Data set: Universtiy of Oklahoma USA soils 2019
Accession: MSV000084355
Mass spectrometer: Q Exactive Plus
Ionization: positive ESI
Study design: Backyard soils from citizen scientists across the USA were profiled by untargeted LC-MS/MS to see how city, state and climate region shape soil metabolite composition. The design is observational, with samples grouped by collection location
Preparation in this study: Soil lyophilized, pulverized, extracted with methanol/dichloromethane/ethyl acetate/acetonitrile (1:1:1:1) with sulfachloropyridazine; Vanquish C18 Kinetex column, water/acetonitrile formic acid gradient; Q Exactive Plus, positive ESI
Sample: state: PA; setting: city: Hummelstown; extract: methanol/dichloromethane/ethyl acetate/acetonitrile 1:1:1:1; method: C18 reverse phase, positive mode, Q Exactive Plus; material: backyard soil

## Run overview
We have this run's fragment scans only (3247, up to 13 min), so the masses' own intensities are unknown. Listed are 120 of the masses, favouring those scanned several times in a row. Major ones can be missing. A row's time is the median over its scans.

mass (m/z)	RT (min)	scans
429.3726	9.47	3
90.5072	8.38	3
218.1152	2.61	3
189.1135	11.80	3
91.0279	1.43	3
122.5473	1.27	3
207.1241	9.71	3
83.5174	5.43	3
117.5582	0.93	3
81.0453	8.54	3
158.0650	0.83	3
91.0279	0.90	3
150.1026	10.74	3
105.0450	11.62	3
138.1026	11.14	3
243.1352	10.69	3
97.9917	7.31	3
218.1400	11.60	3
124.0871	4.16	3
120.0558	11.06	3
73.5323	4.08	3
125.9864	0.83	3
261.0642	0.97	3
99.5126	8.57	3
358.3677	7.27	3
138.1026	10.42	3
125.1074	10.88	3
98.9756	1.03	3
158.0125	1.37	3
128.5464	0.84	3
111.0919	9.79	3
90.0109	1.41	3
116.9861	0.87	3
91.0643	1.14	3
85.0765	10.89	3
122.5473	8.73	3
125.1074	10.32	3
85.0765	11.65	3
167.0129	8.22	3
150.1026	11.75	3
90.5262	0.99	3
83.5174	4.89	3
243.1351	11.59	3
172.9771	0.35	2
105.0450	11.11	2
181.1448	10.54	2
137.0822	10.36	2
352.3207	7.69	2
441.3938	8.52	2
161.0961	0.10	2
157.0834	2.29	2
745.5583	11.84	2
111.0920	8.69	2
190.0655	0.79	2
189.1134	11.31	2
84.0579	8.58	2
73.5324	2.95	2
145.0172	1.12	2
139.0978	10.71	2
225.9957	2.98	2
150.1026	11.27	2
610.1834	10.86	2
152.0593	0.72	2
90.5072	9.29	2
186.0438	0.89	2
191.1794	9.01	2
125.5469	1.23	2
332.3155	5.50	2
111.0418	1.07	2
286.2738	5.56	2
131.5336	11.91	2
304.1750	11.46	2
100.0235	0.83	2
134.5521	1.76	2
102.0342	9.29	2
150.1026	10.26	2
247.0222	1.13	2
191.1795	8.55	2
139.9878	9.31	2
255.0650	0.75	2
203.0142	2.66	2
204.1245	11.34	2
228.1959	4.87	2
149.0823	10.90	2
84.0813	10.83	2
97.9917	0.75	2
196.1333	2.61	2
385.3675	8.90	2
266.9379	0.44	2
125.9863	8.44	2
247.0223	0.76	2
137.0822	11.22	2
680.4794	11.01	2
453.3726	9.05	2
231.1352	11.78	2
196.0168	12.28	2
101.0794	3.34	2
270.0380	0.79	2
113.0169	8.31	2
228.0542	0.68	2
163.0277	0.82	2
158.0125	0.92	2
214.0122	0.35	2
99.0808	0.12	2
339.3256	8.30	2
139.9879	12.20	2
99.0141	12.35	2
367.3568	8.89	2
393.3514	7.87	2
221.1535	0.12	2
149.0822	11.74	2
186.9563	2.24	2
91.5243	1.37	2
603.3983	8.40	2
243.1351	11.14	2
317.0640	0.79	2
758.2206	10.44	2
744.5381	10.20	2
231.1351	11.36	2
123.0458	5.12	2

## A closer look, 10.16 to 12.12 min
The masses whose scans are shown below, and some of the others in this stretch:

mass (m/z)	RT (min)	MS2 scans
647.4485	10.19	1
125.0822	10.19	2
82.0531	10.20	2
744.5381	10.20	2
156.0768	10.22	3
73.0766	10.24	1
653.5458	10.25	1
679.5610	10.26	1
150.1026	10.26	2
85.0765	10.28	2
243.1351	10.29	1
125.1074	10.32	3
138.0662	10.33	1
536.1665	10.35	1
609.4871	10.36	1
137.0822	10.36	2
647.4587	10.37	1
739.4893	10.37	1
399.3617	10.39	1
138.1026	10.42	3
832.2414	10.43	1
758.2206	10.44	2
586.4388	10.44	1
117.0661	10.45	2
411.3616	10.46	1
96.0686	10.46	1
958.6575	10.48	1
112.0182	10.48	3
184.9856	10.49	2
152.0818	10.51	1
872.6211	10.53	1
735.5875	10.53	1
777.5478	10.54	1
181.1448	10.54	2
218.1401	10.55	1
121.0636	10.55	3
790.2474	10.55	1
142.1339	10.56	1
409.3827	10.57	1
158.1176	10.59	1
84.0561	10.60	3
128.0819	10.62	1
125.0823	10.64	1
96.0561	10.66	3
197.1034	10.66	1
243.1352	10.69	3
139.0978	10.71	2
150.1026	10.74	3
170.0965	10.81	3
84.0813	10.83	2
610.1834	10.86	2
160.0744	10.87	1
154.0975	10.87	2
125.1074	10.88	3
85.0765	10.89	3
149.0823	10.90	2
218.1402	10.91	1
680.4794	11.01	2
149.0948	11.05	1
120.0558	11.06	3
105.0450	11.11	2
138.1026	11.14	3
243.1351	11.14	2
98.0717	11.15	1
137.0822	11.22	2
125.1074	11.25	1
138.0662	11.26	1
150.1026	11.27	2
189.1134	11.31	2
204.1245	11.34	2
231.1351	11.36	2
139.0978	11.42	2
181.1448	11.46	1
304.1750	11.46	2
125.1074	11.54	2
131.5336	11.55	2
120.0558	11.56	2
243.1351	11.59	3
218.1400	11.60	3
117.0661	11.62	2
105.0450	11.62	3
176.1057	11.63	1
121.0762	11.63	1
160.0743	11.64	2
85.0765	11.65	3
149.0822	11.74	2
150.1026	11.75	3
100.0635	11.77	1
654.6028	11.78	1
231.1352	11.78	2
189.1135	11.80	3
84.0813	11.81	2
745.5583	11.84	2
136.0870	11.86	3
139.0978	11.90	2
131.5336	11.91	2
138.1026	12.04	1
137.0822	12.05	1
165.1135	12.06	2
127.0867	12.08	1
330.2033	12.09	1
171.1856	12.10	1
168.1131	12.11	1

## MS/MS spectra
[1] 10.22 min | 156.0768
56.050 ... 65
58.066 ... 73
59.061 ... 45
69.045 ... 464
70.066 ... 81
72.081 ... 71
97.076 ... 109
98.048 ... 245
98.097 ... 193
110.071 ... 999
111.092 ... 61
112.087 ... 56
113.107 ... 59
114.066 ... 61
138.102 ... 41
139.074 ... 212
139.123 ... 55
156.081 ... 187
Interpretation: Likely histidine, NC(Cc1c[nH]cn1)C(=O)O (C6H9N3O2, [M+H]+). Estimated probability 0.76.
Peak assignments:
56.050: C3H6N+
58.066: C3H8N+ (loss of C3H2N2O2)
59.061: C2H7N2+ (loss of C4H3NO2)
69.045: C3H5N2+ (loss of C3H5NO2)
70.066: C4H8N+ (loss of C2H2N2O2)
72.081: C4H10N+ (loss of C2N2O2)
97.076: C5H9N2+ (loss of CHNO2)
110.071: C5H8N3+ histidine immonium
112.087: C5H10N3+ (loss of CO2)
114.066: C4H8N3O+ (loss of C2H2O)
139.074: C6H9N3O+•
Chance of each structure for C6H9N3O2 [M+H]+:
76% histidine, NC(Cc1c[nH]cn1)C(=O)O
24% none of these

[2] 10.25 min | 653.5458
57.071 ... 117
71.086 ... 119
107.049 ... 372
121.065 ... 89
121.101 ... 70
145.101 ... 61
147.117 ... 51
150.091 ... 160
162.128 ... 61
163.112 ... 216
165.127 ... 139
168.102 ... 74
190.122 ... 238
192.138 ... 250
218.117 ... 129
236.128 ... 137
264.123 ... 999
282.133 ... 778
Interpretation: Best ion formula, uncertain: C38H73N2O6+. This spectrum alone may not be enough to confirm it. Estimated probability 0.59.
Peak assignments:
57.071: C4H9+
71.086: C5H11+
107.049: C7H7O+
121.065: C8H9O+
121.101: C9H13+
145.101: C11H13+
147.117: C11H15+
150.091: C9H12NO+
162.128: C11H16N+
163.112: C11H15O+
165.127: C11H17O+
168.102: C9H14NO2+
190.122: C12H16NO+
192.138: C12H18NO+
218.117: C13H16NO2+
236.128: C13H18NO3+
264.123: C14H18NO4+
282.133: C14H20NO5+

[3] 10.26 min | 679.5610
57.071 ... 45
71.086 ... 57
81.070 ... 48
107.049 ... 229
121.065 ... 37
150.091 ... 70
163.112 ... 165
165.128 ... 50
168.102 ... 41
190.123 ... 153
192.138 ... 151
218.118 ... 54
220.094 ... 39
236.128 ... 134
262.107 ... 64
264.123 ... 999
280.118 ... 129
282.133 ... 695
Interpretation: Fragments with one fitting formula: 165.128 C11H17O+, 107.049 C7H7O+, 71.086 C5H11+.

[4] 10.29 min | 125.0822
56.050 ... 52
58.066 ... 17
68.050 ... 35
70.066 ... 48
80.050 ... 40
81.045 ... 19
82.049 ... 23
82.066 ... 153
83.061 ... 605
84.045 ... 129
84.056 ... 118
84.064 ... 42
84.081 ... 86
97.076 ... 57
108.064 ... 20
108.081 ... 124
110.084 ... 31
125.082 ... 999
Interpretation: Candidate ion formulas, none certain: C5H9N4+, score 0.79. If right, neutral C5H8N4, [M+H]+. Under C5H9N4+: fragment formulas: 84.056 C3H6N3+, 83.061 C4H7N2+, 70.066 C4H8N+, 68.050 C4H6N+, 56.050 C3H6N+.

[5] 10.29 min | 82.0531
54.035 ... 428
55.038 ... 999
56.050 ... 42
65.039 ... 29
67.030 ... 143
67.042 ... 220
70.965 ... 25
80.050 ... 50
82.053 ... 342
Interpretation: Fragments with one fitting formula: 67.030 C3H3N2+, 54.035 C3H4N+.

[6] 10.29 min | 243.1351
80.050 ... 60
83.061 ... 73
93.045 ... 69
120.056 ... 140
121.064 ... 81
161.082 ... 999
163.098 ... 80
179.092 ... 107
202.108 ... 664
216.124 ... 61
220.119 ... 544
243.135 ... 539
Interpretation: Fragments with one fitting formula: 161.082 C8H9N4+, 120.056 C6H6N3+, 93.045 C5H5N2+, 80.050 C5H6N+.

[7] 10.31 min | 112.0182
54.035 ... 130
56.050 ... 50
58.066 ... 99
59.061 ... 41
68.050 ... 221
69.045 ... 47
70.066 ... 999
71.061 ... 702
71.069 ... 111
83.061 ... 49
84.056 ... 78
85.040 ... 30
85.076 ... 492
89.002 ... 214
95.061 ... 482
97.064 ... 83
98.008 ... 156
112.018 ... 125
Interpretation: Unassigned.

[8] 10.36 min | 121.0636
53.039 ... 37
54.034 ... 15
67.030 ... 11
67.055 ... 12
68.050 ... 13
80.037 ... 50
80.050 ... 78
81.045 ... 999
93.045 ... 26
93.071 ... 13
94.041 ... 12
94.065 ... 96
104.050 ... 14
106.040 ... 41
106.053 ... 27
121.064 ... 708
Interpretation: Fragments with one fitting formula: 81.045 C4H5N2+, 80.050 C5H6N+.

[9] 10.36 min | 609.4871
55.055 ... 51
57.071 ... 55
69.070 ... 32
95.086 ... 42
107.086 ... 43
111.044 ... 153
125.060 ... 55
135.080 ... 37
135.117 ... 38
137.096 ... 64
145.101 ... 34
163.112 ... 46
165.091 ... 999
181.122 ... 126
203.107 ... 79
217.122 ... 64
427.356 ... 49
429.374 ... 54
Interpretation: Best ion formula, uncertain: C40H65O4+. A better scan would help confirm this. Estimated probability 0.80.
Peak assignments:
55.055: C4H7+
57.071: C4H9+
95.086: C7H11+
107.086: C8H11+
111.044: C6H7O2+
125.060: C7H9O2+
137.096: C9H13O+
163.112: C11H15O+
165.091: C10H13O2+
181.122: C11H17O2+
203.107: C13H15O2+
217.122: C14H17O2+
427.356: C29H47O2+
429.374: C29H49O2+

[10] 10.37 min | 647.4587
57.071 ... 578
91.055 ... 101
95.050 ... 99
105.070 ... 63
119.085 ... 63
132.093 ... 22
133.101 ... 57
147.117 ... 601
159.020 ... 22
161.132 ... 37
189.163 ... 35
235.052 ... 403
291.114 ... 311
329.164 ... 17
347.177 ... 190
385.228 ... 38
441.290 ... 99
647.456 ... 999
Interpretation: [M+H]+ of C42H63O3P; best candidate, uncertain: Irgafos 168, CC(C)(C)c1ccc(OP(Oc2ccc(C(C)(C)C)cc2C(C)(C)C)Oc2ccc(C(C)(C)C)cc2C(C)(C)C)c(C(C)(C)C)c1. Estimated probability 0.51. Likely class: Benzene and substituted derivatives.
Peak assignments:
57.071: C4H9+
91.055: C7H7+
105.070: C8H9+
119.085: C9H11+
133.101: C10H13+
147.117: C11H15+
161.132: C12H17+
235.052: C12H12O3P+
291.114: C16H20O3P+
347.177: C20H28O3P+
647.456: C42H64O3P+ (precursor)
Chance of each structure for C42H63O3P [M+H]+:
51% Irgafos 168, CC(C)(C)c1ccc(OP(Oc2ccc(C(C)(C)C)cc2C(C)(C)C)Oc2ccc(C(C)(C)C)cc2C(C)(C)C)c(C(C)(C)C)c1
7% tris(3,5-ditert-butylphenyl) phosphite, CC(C)(C)c1cc(OP(Oc2cc(C(C)(C)C)cc(C(C)(C)C)c2)Oc2cc(C(C)(C)C)cc(C(C)(C)C)c2)cc(C(C)(C)C)c1
42% none of these

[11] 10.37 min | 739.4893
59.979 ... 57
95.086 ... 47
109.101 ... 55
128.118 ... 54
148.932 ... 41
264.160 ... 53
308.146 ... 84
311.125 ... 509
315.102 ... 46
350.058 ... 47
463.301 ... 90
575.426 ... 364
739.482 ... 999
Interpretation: Fragments with one fitting formula: 128.118 C6H14N3+, 109.101 C8H13+, 95.086 C7H11+.

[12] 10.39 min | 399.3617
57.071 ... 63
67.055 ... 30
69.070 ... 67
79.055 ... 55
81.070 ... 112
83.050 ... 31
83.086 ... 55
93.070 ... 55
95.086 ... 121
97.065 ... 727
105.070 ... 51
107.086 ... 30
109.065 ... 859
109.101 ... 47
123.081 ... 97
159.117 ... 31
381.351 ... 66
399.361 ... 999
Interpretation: [M+H]+ of C28H46O; best candidate, uncertain: campest-4-en-3-one, CC(C)C(C)CCC(C)C1CCC2C3CCC4=CC(=O)CCC4(C)C3CCC12C. Estimated probability 0.68. Likely class: Steroids and steroid derivatives.
Peak assignments:
57.071: C4H9+
69.070: C5H9+
79.055: C6H7+
81.070: C6H9+
83.086: C6H11+
93.070: C7H9+
95.086: C7H11+
97.065: C6H9O+
105.070: C8H9+
109.065: C7H9O+
109.101: C8H13+
123.081: C8H11O+
381.351: C28H45+ (loss of H2O)
399.361: C28H47O+ (precursor)
Chance of each structure for C28H46O [M+H]+:
68% campest-4-en-3-one, CC(C)C(C)CCC(C)C1CCC2C3CCC4=CC(=O)CCC4(C)C3CCC12C
3% CCC(C)CCCC(C)C1CCC2C3CCC4=CC(=O)CCC4(C)C3CCC12C
29% none of these

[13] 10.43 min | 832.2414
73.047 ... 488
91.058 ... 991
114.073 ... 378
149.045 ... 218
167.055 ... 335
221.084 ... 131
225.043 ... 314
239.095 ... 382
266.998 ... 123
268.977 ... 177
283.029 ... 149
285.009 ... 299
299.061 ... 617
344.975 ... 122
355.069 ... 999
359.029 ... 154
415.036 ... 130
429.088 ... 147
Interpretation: Reads as siloxane background ion. Estimated probability 0.95.

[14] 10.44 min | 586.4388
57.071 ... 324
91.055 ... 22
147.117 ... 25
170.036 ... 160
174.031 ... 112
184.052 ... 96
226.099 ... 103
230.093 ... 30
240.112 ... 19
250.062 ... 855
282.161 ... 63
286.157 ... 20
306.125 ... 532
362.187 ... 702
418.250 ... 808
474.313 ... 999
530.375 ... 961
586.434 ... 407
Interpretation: C36H61NO3P+; most likely C36H60NO3P as [M+H]+. No structure assigned. Estimated probability 0.80. Likely class: Benzene and substituted derivatives.
Peak assignments:
57.071: C4H9+
250.062: C12H13NO3P+
306.125: C16H21NO3P+
362.187: C20H29NO3P+
418.250: C24H37NO3P+
474.313: C28H45NO3P+
530.375: C32H53NO3P+ (loss of C4H8)
586.434: C36H61NO3P+ (precursor)
Chance of each structure for C36H60NO3P [M+H]+:
11% CCCCN(CCCC)P(=O)(Oc1ccc(C(C)(C)C)cc1C(C)(C)C)Oc1ccc(C(C)(C)C)cc1C(C)(C)C (in silico)
3% CC(C)(C)c1cc(C(C)(C)C)c(OP(N)(=O)Oc2c(C(C)(C)C)cc(C(C)(C)C)cc2C(C)(C)C)c(C(C)(C)C)c1 (in silico)
86% none of these

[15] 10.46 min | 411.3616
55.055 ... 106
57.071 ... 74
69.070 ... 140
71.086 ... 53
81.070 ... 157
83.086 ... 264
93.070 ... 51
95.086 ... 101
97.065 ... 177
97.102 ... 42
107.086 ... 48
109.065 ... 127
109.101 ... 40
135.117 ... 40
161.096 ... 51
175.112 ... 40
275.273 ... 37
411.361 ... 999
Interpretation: [M+H]+ of C29H46O; best candidate, uncertain: Stigmasta-4,22-dien-3-one, CCC(C=CC(C)C1CCC2C3CCC4=CC(=O)CCC4(C)C3CCC12C)C(C)C. Estimated probability 0.54. Likely class: Steroids and steroid derivatives.
Peak assignments:
55.055: C4H7+
57.071: C4H9+
69.070: C5H9+
71.086: C5H11+
81.070: C6H9+
83.086: C6H11+
93.070: C7H9+
95.086: C7H11+
97.065: C6H9O+
97.102: C7H13+
107.086: C8H11+
109.065: C7H9O+
109.101: C8H13+
135.117: C10H15+
161.096: C11H13O+
175.112: C12H15O+
411.361: C29H47O+ (precursor)
Chance of each structure for C29H46O [M+H]+:
54% Stigmasta-4,22-dien-3-one, CCC(C=CC(C)C1CCC2C3CCC4=CC(=O)CCC4(C)C3CCC12C)C(C)C
46% none of these

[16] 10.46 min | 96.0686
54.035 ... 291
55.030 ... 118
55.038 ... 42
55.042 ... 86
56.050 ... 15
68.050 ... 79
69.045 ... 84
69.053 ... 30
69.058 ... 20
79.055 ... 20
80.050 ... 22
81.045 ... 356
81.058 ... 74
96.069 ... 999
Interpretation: Fragments with one fitting formula: 81.045 C4H5N2+, 80.050 C5H6N+, 69.045 C3H5N2+, 68.050 C4H6N+, 55.030 C2H3N2+, 54.035 C3H4N+.

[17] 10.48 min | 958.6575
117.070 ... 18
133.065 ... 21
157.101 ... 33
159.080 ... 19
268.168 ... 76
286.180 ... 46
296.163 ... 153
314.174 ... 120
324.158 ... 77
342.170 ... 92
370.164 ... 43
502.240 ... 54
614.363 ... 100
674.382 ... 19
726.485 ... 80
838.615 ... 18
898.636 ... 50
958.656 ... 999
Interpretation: Neutral losses: C2H4O2 to 898.636. Fragments with one fitting formula: 117.070 C9H9+.

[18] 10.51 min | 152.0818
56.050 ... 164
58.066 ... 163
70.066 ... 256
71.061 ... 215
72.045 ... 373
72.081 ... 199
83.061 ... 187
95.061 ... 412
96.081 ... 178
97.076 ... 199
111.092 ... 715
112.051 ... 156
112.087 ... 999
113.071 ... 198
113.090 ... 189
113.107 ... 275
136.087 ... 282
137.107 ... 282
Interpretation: Best ion formula, uncertain: C7H10N3O+. Estimated probability 0.82.
Peak assignments:
56.050: C3H6N+ (loss of C4H4N2O)
58.066: C3H8N+ (loss of C4H2N2O)
70.066: C4H8N+ (loss of C3H2N2O)
71.061: C3H7N2+ (loss of C4H3NO)
72.045: C3H6NO+ (loss of C4H4N2)
83.061: C4H7N2+ (loss of C3H3NO)
95.061: C5H7N2+ (loss of C2H3NO)
96.081: C6H10N+ (loss of CN2O)
97.076: C5H9N2+ (loss of C2HNO)
112.051: C4H6N3O+ (loss of C3H4)
113.071: C5H9N2O+ (loss of C2HN)

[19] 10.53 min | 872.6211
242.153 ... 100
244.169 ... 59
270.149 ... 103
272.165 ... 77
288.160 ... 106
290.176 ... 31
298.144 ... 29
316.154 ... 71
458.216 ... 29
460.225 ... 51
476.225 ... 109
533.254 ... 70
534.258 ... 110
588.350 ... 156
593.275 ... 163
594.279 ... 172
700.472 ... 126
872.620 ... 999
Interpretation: Unassigned.

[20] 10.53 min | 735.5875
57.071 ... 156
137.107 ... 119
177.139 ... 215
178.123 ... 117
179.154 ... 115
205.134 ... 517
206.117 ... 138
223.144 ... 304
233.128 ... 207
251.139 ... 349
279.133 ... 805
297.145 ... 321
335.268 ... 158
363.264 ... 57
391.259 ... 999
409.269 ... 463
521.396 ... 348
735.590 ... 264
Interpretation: Candidate ion formulas, none certain: C43H79N2O7+, score 0.60. Under C43H79N2O7+: assigned ions: 521.396 C30H53N2O5+, 409.269 C22H37N2O5+, 391.259 C22H35N2O4+, 363.264 C21H35N2O3+, 297.145 C14H21N2O5+, 279.133 C14H19N2O4+, 251.139 C13H19N2O3+, 233.128 C13H17N2O2+, 223.144 C12H19N2O2+, 206.117 C12H16NO2+, 205.134 C12H17N2O+, 179.154 C11H19N2+, 178.123 C11H16NO+, 177.139 C11H17N2+, 137.107 C8H13N2+, 57.071 C4H9+.

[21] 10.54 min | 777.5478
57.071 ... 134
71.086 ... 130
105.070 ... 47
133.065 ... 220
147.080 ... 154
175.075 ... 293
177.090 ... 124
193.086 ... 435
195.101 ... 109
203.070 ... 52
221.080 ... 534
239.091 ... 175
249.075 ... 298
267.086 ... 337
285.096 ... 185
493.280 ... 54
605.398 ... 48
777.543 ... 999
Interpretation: Fragments with one fitting formula: 105.070 C8H9+, 71.086 C5H11+, 57.071 C4H9+.

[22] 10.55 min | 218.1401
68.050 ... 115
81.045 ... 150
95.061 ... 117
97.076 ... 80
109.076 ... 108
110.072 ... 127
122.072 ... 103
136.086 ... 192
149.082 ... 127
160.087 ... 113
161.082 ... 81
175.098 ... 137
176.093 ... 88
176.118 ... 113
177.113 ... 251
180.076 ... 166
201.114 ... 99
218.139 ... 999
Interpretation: The ion is C11H16N5+. Estimated probability 0.93.
Peak assignments:
68.050: C4H6N+
81.045: C4H5N2+
95.061: C5H7N2+
97.076: C5H9N2+
109.076: C6H9N2+
110.072: C5H8N3+
122.072: C6H8N3+ (loss of C5H8N2)
149.082: C7H9N4+ (loss of C4H7N)
160.087: C9H10N3+ (loss of C2H6N2)
161.082: C8H9N4+ (loss of C3H7N)
175.098: C9H11N4+ (loss of C2H5N)
176.093: C8H10N5+ (loss of C3H6)
176.118: C10H14N3+ (loss of CH2N2)
201.114: C11H13N4+ (loss of NH3)
218.139: C11H16N5+ (precursor)

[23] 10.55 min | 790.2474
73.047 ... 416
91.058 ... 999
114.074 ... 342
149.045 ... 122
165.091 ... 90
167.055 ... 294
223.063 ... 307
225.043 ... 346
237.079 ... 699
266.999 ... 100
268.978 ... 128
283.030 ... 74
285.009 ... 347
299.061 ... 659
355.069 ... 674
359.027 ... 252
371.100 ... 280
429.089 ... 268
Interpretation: Reads as siloxane background ion. Estimated probability 0.95.

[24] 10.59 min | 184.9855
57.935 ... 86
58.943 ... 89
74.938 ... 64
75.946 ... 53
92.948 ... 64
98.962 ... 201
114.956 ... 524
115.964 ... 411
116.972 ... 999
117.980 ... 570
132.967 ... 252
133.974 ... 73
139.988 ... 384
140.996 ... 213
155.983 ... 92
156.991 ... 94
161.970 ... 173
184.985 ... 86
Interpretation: Reads as inorganic or metal-containing ion. Estimated probability 0.80.

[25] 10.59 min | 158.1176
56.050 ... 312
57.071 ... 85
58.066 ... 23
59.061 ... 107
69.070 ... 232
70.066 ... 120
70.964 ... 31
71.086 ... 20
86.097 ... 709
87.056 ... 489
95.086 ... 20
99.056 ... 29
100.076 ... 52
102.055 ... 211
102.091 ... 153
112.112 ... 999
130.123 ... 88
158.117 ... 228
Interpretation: C8H16NO2+; most likely C8H15NO2 as [M+H]+. No structure assigned. Estimated probability 0.87.
Peak assignments:
56.050: C3H6N+
57.071: C4H9+
69.070: C5H9+ (loss of C3H7NO2)
70.066: C4H8N+ (loss of C4H8O2)
86.097: C5H12N+ (loss of C3H4O2)
100.076: C5H10NO+ (loss of C3H6O)
102.055: C4H8NO2+ (loss of C4H8)
102.091: C5H12NO+ (loss of C3H4O)
112.112: C7H14N+ (loss of CH2O2)
130.123: C7H16NO+ (loss of CO)
158.117: C8H16NO2+ (precursor)
Chance of each structure for C8H15NO2 [M+H]+:
13% 2-(ethenylamino)-4-methylpentanoic acid, C=CNC(CC(C)C)C(=O)O
4% 2-methyl-4-(2-methylpropyl)-1,3-oxazolidin-5-one, CC(C)CC1NC(C)OC1=O
83% none of these

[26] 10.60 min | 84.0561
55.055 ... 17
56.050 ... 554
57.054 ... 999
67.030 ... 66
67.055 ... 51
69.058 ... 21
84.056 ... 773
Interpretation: Fragments with one fitting formula: 67.055 C5H7+, 67.030 C3H3N2+, 56.050 C3H6N+.

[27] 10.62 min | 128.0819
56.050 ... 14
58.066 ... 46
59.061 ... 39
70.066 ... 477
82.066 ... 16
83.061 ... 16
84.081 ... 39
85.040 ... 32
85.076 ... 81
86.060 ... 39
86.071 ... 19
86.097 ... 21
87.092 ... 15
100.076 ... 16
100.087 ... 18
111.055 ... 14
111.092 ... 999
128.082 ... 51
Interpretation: Best ion formula, uncertain: C5H10N3O+. Much of the strong signal is not assigned to this ion.

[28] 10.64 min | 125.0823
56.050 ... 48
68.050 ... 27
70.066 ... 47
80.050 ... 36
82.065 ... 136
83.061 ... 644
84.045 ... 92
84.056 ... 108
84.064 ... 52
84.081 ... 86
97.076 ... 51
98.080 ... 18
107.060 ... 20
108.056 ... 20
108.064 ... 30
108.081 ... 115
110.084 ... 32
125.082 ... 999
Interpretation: Candidate ion formulas, none certain: C5H9N4+, score 0.83. If right, neutral C5H8N4, [M+H]+. Under C5H9N4+: assigned product ions: 84.056 C3H6N3+, 83.061 C4H7N2+, 70.066 C4H8N+, 68.050 C4H6N+, 56.050 C3H6N+.

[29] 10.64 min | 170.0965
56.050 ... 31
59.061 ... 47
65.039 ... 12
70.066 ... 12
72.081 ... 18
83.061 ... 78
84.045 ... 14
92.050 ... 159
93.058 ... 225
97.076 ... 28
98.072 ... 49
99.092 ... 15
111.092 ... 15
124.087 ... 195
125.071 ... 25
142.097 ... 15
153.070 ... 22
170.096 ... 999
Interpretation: The ion is C12H12N+.

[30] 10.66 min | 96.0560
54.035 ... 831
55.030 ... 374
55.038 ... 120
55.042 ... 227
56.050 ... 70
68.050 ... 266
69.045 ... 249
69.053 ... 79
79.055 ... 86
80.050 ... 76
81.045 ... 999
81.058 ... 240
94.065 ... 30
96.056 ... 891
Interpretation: Best ion formula, uncertain: C4H6N3+. Estimated probability 0.70.
Peak assignments:
54.035: C3H4N+ (loss of CH2N2)
55.030: C2H3N2+ (loss of C2H3N)
56.050: C3H6N+ (loss of CN2)
69.045: C3H5N2+ (loss of HCN)
96.056: C4H6N3+ (precursor)
Chance of each structure for C4H5N3 [M+H]+:
14% 2-aminopyrimidine, Nc1ncccn1
86% none of these

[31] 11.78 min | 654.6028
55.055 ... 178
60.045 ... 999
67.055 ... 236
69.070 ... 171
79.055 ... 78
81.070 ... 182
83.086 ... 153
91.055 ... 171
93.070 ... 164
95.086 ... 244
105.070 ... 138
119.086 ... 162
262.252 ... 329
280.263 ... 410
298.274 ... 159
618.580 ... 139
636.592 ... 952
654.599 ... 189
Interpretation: C40H80NO5+; most likely C40H79NO5 as [M+H]+. No structure assigned. Estimated probability 0.97. Likely class: Sphingolipids.
Peak assignments:
55.055: C4H7+
60.045: C2H6NO+
67.055: C5H7+
69.070: C5H9+
79.055: C6H7+
81.070: C6H9+
83.086: C6H11+
91.055: C7H7+
93.070: C7H9+
95.086: C7H11+
105.070: C8H9+
119.086: C9H11+
280.263: C18H34NO+
298.274: C18H36NO2+
636.592: C40H78NO4+ (loss of H2O)
654.599: C40H80NO5+ (precursor)

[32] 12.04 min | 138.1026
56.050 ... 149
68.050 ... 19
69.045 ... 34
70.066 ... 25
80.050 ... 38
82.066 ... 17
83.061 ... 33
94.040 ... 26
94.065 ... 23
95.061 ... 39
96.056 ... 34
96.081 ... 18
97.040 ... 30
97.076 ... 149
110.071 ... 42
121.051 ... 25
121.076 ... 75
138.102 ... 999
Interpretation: The ion is C7H12N3+. Estimated probability 1.00.
Peak assignments:
56.050: C3H6N+ (loss of C4H6N2)
68.050: C4H6N+ (loss of C3H6N2)
69.045: C3H5N2+ (loss of C4H7N)
70.066: C4H8N+ (loss of C3H4N2)
80.050: C5H6N+ (loss of C2H6N2)
82.066: C5H8N+ (loss of C2H4N2)
83.061: C4H7N2+ (loss of C3H5N)
94.040: C4H4N3+ (loss of C3H8)
94.065: C6H8N+ (loss of CH4N2)
95.061: C5H7N2+ (loss of C2H5N)
96.056: C4H6N3+ (loss of C3H6)
96.081: C6H10N+ (loss of CH2N2)
97.076: C5H9N2+ (loss of C2H3N)
110.071: C5H8N3+ (loss of C2H4)
121.076: C7H9N2+ (loss of NH3)
138.102: C7H12N3+ (precursor)

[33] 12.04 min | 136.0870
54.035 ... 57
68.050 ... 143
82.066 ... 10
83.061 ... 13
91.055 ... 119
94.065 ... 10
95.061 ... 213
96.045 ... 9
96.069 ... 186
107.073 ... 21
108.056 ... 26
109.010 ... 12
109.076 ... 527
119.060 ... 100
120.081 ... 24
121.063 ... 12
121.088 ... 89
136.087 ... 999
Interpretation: The ion is C7H10N3+. Estimated probability 1.00.
Peak assignments:
54.035: C3H4N+ (loss of C4H6N2)
68.050: C4H6N+ (loss of C3H4N2)
95.061: C5H7N2+ (loss of C2H3N)
108.056: C5H6N3+ (loss of C2H4)
109.076: C6H9N2+ (loss of HCN)
119.060: C7H7N2+ (loss of NH3)
136.087: C7H10N3+ (precursor)

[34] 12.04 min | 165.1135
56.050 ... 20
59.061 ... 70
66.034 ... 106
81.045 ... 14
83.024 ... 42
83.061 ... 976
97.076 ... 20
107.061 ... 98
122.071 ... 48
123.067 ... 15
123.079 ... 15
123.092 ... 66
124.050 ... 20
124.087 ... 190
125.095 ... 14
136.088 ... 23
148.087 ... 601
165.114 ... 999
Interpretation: The ion is C8H13N4+. Estimated probability 1.00.
Peak assignments:
59.061: C2H7N2+
66.034: C4H4N+ (loss of C4H9N3)
83.061: C4H7N2+ (loss of C4H6N2)
107.061: C6H7N2+ (loss of C2H6N2)
122.071: C6H8N3+ (loss of C2H5N)
123.092: C7H11N2+ (loss of CH2N2)
124.087: C6H10N3+ (loss of C2H3N)
148.087: C8H10N3+ (loss of NH3)
165.114: C8H13N4+ (precursor)

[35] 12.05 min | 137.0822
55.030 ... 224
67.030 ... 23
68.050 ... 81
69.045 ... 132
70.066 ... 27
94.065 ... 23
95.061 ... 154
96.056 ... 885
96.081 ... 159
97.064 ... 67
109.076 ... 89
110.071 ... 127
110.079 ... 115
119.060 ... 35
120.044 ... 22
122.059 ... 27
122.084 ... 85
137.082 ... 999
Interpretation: The ion is C6H9N4+. Estimated probability 1.00.
Peak assignments:
55.030: C2H3N2+ (loss of C4H6N2)
68.050: C4H6N+ (loss of C2H3N3)
69.045: C3H5N2+ (loss of C3H4N2)
95.061: C5H7N2+ (loss of CH2N2)
96.056: C4H6N3+ (loss of C2H3N)
110.071: C5H8N3+ (loss of HCN)
137.082: C6H9N4+ (precursor)

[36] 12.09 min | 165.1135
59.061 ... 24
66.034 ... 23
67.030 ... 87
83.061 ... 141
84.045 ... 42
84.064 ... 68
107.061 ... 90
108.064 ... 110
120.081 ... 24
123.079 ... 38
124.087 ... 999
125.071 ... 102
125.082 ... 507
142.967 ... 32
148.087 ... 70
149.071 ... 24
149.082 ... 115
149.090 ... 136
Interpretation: The ion is C8H13N4+. Estimated probability 1.00.
Peak assignments:
67.030: C3H3N2+ (loss of C5H10N2)
83.061: C4H7N2+ (loss of C4H6N2)
107.061: C6H7N2+ (loss of C2H6N2)
124.087: C6H10N3+ (loss of C2H3N)
125.082: C5H9N4+ (loss of C3H4)
148.087: C8H10N3+ (loss of NH3)
149.082: C7H9N4+ (loss of CH4)

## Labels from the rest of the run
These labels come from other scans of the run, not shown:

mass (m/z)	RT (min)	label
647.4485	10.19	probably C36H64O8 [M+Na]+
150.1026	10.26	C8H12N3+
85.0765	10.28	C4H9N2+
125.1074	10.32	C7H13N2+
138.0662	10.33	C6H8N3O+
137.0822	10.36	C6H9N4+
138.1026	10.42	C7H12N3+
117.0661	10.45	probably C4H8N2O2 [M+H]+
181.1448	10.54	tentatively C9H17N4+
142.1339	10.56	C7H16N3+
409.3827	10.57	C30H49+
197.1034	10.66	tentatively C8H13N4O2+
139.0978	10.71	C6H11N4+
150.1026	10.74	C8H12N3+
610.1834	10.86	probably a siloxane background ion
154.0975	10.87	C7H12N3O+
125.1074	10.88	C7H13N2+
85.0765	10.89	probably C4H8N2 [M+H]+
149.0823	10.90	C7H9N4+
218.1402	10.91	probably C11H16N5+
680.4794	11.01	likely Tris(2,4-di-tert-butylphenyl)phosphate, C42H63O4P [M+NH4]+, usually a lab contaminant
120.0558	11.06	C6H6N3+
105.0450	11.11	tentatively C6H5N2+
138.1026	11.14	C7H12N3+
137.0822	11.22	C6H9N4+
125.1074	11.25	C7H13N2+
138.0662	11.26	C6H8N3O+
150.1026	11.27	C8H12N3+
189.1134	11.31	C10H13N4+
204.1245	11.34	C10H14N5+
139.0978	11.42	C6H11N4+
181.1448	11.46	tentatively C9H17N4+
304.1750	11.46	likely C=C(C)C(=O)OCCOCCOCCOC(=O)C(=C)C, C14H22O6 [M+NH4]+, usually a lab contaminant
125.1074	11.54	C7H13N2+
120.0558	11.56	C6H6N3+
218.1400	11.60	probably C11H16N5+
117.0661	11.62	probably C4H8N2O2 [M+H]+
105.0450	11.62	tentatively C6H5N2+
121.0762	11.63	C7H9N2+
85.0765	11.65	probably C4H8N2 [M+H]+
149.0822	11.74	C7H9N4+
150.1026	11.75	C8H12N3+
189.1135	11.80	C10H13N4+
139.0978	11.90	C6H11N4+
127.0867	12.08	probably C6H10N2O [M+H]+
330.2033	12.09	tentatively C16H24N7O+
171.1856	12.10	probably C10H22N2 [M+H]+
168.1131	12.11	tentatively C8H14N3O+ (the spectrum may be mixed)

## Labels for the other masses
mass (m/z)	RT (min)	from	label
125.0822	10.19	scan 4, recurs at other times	unassigned (perhaps background, or a peak's tail)
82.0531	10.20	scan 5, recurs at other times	unassigned (perhaps background, or a peak's tail)
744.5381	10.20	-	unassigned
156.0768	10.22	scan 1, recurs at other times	likely histidine, C6H9N3O2 [M+H]+ (perhaps background, or a peak's tail)
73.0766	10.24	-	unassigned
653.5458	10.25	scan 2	tentatively C38H73N2O6+
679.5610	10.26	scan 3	unassigned
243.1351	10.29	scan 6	unassigned
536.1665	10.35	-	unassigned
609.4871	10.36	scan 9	tentatively C40H65O4+
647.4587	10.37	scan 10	tentatively Irgafos 168, C42H63O3P [M+H]+, usually a lab contaminant
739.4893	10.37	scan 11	unassigned
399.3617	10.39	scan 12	tentatively campest-4-en-3-one, C28H46O [M+H]+
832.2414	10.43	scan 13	probably a siloxane background ion
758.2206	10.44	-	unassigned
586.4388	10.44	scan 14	probably C36H60NO3P [M+H]+
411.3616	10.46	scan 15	tentatively Stigmasta-4,22-dien-3-one, C29H46O [M+H]+
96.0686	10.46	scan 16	unassigned
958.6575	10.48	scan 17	unassigned
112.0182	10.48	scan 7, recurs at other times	unassigned (perhaps background, or a peak's tail)
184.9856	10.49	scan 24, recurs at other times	probably an inorganic or metal-containing ion (perhaps background, or a peak's tail)
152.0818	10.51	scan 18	tentatively C7H10N3O+
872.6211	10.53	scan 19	unassigned
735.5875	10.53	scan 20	unassigned
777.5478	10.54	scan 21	unassigned
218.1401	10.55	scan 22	C11H16N5+
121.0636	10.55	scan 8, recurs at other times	unassigned (perhaps background, or a peak's tail)
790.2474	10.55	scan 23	probably a siloxane background ion
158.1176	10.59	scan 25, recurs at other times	probably C8H15NO2 [M+H]+ (perhaps background, or a peak's tail)
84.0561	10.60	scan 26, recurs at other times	unassigned (perhaps background, or a peak's tail)
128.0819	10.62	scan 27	tentatively C5H10N3O+ (the spectrum may be mixed)
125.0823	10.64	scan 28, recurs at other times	unassigned (perhaps background, or a peak's tail)
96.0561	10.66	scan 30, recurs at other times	tentatively C4H6N3+ (perhaps background, or a peak's tail)
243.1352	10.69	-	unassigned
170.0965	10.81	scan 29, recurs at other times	probably C12H12N+ (perhaps background, or a peak's tail)
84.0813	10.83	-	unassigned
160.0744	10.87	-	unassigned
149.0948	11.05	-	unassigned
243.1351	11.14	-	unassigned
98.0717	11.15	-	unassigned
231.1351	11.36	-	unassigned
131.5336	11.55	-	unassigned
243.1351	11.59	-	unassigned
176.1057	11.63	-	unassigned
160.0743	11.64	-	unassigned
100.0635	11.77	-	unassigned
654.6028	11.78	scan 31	probably C40H79NO5 [M+H]+
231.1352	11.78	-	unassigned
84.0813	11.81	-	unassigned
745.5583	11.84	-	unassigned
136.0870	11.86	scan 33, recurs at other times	C7H10N3+ (perhaps background, or a peak's tail)
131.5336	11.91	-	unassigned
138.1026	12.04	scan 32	C7H12N3+
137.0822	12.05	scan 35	C6H9N4+
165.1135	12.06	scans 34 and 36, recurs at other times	C8H13N4+ (perhaps background, or a peak's tail)